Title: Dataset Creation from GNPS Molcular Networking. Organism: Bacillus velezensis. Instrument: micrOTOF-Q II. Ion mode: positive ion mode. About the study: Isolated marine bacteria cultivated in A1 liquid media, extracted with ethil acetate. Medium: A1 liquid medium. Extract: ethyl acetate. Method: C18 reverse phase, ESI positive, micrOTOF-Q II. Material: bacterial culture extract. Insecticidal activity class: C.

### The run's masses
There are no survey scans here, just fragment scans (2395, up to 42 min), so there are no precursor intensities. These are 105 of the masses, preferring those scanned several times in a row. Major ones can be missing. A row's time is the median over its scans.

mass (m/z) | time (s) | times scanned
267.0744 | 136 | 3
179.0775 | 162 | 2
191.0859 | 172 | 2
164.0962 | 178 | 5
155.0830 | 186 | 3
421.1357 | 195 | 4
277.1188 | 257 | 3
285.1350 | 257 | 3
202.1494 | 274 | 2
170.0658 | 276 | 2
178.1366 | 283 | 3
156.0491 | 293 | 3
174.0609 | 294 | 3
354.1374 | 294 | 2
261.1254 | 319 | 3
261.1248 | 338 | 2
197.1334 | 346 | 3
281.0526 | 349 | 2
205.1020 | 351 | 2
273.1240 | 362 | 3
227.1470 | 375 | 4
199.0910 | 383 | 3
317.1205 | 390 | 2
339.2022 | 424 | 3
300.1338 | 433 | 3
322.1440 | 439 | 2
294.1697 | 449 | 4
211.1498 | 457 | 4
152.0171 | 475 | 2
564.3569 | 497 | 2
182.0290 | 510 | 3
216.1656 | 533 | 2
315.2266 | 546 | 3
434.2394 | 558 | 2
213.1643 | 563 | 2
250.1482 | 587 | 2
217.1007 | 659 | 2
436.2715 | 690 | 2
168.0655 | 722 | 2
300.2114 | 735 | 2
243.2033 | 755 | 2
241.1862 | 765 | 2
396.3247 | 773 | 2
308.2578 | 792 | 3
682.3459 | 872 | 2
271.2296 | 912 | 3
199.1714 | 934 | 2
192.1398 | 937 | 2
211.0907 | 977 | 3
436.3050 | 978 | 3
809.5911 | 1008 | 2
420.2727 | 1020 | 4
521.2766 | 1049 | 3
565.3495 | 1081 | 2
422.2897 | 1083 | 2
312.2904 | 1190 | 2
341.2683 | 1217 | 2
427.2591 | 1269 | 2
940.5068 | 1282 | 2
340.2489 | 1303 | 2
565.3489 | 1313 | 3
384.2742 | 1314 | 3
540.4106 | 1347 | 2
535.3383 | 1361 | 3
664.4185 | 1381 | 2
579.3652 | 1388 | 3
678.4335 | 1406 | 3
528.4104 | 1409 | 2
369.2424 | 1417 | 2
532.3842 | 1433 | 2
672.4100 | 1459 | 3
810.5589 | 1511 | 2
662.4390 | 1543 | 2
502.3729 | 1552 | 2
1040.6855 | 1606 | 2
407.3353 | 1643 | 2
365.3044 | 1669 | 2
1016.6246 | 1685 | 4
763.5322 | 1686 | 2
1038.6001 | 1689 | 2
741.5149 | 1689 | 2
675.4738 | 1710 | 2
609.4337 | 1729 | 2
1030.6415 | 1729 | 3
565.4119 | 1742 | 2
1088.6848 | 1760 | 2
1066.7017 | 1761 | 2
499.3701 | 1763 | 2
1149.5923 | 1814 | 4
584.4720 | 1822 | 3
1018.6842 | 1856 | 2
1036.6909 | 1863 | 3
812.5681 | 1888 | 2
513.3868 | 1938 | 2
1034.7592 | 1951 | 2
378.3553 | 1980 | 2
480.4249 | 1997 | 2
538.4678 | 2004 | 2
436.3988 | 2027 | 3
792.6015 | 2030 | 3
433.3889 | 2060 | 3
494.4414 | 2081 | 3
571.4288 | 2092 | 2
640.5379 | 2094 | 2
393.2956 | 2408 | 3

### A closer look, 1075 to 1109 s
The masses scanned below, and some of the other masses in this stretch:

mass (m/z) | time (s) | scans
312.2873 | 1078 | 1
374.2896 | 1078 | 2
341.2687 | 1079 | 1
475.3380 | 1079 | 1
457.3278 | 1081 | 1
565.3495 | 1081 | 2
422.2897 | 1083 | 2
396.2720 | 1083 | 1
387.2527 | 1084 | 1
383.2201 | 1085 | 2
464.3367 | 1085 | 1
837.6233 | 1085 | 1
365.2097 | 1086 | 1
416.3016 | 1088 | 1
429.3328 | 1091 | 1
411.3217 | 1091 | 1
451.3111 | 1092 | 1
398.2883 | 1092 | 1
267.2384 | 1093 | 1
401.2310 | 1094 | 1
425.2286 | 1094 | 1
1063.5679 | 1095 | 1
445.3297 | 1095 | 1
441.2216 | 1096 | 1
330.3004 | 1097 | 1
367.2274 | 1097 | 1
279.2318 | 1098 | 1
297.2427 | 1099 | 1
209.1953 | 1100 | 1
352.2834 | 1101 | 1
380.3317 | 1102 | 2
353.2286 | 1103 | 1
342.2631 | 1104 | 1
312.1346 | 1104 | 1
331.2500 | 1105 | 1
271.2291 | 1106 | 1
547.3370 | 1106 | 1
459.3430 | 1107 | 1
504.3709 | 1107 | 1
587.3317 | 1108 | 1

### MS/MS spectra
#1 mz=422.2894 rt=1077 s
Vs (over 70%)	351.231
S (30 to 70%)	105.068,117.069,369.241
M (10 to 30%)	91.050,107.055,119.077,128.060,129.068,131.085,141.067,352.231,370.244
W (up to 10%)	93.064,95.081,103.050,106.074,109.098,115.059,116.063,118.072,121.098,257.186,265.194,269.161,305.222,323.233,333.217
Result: Likely formula C24H36O5 ([M+NH4]+, ion C24H40NO5+).
Fragment ions:
105.068 C8H9+
117.069 C9H9+
129.068 C10H9+
131.085 C10H11+
141.067 C11H9+
305.222 C23H29+
323.233 C23H31O+
333.217 C24H29O+
351.231 C24H31O2+
369.241 C24H33O3+

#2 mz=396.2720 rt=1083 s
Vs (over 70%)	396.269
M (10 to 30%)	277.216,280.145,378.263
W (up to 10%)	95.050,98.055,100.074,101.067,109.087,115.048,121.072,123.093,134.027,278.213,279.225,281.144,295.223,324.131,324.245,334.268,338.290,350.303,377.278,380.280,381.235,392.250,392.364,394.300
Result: Ion formula C20H39NNaO5+; adduct and structure open. Another ion of the same compound would help confirm this.

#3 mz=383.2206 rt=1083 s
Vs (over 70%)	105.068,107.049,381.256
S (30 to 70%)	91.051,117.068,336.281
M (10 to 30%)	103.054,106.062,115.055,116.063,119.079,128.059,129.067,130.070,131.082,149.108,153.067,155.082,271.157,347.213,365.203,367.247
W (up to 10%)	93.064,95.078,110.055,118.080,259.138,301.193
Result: Tentative composition C24H31O4+.

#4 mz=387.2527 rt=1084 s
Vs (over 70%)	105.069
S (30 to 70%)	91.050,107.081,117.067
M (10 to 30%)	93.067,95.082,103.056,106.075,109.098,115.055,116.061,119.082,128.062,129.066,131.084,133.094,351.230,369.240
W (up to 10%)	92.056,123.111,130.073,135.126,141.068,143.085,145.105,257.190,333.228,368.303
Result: Likely formula C24H34O4 ([M+H]+, ion C24H35O4+). Some main peaks are unassigned, so the spectrum may be mixed.

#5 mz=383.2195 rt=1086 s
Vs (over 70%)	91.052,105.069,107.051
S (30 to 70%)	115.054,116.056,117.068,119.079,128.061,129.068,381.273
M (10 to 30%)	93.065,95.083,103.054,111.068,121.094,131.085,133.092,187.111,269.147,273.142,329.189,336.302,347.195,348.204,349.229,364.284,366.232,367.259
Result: Mass differences fit H2S to 349.229, 2 H2O to 347.195. No confident formula. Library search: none.

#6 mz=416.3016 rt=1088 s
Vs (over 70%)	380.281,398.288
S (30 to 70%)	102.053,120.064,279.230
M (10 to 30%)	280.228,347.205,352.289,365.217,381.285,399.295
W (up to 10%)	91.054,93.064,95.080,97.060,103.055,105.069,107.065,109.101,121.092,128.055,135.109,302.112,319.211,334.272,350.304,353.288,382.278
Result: Likely formula C22H41NO6 ([M+H]+, ion C22H42NO6+).
Fragment ions:
91.054 C7H7+
102.053 C4H8NO2+
105.069 C8H9+
109.101 C8H13+
120.064 C4H10NO3+
279.230 C18H31O2+
280.228 C17H30NO2+
319.211 C16H31O6+
334.272 C21H36NO2+
380.281 C22H38NO4+
398.288 C22H40NO5+

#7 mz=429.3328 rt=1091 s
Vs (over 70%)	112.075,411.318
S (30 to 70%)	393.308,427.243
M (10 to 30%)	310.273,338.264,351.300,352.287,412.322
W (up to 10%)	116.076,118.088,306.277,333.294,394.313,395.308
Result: Mass differences fit H2O to 411.318, 2 H2O to 393.308, C3H9NO2 to 338.264. No confident formula. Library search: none.

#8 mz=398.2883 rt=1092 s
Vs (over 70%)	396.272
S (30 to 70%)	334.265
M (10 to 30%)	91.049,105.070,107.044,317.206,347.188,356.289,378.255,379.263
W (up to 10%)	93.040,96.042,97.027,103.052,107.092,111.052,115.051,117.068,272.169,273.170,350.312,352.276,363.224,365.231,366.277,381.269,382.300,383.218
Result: Tentative composition C22H40NO5+. Another ion of the same compound would help confirm this.

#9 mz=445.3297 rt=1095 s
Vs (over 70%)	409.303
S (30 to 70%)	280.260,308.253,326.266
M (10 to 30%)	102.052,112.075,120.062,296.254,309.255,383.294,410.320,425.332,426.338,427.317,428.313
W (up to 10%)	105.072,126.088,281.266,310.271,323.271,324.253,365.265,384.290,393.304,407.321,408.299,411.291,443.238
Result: Mass differences fit H2O to 427.317, 2 H2O to 409.303. No confident formula. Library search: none.

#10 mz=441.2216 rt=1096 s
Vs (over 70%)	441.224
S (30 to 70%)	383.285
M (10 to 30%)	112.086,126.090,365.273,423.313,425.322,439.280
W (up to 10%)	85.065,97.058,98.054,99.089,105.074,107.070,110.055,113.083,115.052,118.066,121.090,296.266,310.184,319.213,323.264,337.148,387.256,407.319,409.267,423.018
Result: Fragments with one fitting formula: 99.089 C5H11N2+. No confident formula. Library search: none.

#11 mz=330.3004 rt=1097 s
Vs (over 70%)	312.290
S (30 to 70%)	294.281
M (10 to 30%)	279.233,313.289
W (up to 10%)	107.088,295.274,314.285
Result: Ion formula C19H40NO3+; adduct and structure open.
Fragment ions:
294.281 C19H36NO+
312.290 C19H38NO2+
Possible structures for C19H39NO3 [M+H]+ (probability):
Penaresidin A, CCC(C)C(O)CCCCCCCCCCC1NC(CO)C1O 7%
Penaresidin B, CC(C)CC(O)CCCCCCCCCCC1NC(CO)C1O 4%
CCCCCCCCCCCCCCC(O)CC(=O)NCCO (in silico) 4%
something else 85%

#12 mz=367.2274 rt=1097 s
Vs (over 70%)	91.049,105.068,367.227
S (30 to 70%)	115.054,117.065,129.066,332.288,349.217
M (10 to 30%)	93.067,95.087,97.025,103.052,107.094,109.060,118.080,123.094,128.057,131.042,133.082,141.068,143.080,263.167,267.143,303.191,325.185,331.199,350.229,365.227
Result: Tentative composition C24H31O3+. Some main peaks are unassigned, so the spectrum may be mixed.

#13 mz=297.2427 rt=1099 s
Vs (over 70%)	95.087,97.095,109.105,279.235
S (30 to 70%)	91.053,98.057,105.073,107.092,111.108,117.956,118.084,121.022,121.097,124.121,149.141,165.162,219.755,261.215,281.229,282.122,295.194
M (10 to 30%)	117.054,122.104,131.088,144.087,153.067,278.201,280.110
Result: Tentative composition C18H33O3+. Some main peaks are unassigned, so the spectrum may be mixed.

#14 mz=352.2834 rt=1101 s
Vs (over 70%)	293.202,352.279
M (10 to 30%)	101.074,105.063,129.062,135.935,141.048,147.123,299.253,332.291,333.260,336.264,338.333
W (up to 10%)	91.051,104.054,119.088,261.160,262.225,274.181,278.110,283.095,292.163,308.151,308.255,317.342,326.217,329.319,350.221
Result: Tentative composition C19H39NNaO3+. Another ion of the same compound would help confirm this. Some main peaks are unassigned, so the spectrum may be mixed.

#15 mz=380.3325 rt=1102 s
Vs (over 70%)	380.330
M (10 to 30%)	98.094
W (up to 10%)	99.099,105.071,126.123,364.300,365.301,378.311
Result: Ion formula C27H42N+; adduct and structure open. A better scan would help confirm this.

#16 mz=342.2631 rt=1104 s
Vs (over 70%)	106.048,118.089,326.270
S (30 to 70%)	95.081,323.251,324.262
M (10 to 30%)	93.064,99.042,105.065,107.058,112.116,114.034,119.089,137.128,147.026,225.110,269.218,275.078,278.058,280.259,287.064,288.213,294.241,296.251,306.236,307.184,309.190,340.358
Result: Tentative composition C19H36NO4+. Some main peaks are unassigned, so the spectrum may be mixed.

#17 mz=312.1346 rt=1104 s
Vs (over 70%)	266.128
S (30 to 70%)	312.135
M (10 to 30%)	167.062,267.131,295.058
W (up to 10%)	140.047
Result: Likely formula C17H17N3O3 ([M+H]+, ion C17H18N3O3+).
Fragment ions:
140.047 C10H6N+
266.128 C16H16N3O+
312.135 C17H18N3O3+ (precursor)
Possible structures for C17H17N3O3 [M+H]+ (probability):
CC(C)C(NC(=O)c1cc2c(cn1)[nH]c1ccccc12)C(=O)O 46%
something else 54%

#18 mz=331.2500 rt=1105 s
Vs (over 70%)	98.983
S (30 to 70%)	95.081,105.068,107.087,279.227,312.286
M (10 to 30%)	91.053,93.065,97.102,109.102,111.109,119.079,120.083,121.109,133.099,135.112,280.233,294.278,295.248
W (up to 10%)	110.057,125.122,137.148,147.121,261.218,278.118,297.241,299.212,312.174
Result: Fragments with one fitting formula: 109.102 C8H13+, 107.087 C8H11+, 97.102 C7H13+. No confident formula. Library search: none.

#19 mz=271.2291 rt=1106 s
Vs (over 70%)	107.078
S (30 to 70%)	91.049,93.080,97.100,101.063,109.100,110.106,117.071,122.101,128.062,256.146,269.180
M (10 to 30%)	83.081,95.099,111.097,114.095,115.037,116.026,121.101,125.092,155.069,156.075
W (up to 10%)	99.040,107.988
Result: No confident formula. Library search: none.

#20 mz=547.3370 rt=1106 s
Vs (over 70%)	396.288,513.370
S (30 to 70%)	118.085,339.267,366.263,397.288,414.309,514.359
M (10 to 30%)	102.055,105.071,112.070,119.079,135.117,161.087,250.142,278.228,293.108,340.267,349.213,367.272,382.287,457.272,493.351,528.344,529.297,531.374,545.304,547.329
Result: Mass differences fit C6H12O6 to 367.272. Fragments with one fitting formula: 135.117 C10H15+, 118.085 C5H12NO2+, 102.055 C4H8NO2+. No confident formula. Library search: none.

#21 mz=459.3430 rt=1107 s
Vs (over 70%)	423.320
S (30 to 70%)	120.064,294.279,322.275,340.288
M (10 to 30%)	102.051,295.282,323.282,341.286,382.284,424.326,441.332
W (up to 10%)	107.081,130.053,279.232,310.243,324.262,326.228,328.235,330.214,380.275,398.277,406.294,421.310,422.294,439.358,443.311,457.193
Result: Tentative composition C24H47N2O6+.
Fragment ions:
107.081 C3H11N2O2+
120.064 C4H10NO3+
279.232 C18H31O2+
294.279 C19H36NO+
322.275 C20H36NO2+
326.228 C18H32NO4+
380.275 C22H38NO4+
406.294 C24H40NO4+
423.320 C24H43N2O4+
441.332 C24H45N2O5+
443.311 C23H43N2O6+

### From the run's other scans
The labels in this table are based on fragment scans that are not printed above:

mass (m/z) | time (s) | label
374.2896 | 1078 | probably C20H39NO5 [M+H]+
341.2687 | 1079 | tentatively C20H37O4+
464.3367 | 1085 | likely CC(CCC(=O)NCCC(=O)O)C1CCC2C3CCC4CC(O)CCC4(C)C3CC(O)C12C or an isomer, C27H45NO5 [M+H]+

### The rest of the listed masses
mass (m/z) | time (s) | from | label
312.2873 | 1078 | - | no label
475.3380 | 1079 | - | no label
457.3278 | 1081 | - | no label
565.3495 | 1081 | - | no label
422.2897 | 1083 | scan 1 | probably C24H36O5 [M+NH4]+
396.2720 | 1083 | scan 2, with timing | probably [M+Na]+ of the molecule that gives 374.2896 (C20H39NO5)
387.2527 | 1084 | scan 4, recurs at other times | probably C24H34O4 [M+H]+ (the spectrum may be mixed) (perhaps background, or a peak's tail)
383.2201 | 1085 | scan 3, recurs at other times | tentatively C24H31O4+ (perhaps background, or a peak's tail)
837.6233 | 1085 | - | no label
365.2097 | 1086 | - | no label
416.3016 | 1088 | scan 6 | probably C22H41NO6 [M+H]+
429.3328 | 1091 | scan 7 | no label
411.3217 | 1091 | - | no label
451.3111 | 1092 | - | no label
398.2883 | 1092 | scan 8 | tentatively C22H40NO5+
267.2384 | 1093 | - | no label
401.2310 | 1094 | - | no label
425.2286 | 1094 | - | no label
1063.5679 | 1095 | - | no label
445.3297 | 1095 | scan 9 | no label
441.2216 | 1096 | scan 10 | no label
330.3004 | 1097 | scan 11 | C19H40NO3+
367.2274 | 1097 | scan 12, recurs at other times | tentatively C24H31O3+ (the spectrum may be mixed) (perhaps background, or a peak's tail)
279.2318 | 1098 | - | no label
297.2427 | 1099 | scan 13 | tentatively C18H33O3+ (the spectrum may be mixed)
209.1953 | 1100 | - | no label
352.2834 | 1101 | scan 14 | tentatively C19H39NNaO3+ (the spectrum may be mixed)
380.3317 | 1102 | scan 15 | probably C27H42N+
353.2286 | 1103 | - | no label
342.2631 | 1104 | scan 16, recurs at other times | tentatively C19H36NO4+ (the spectrum may be mixed) (perhaps background, or a peak's tail)
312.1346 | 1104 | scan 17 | probably C17H17N3O3 [M+H]+
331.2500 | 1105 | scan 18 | no label
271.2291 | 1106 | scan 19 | no label
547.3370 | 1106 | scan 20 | no label
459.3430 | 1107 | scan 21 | tentatively C24H47N2O6+
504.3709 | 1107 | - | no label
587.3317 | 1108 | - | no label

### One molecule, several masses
- At 1078 s, 2 masses probably come from one molecule, C20H39NO5: 374.2896 [M+H]+ and 396.2720 [M+Na]+.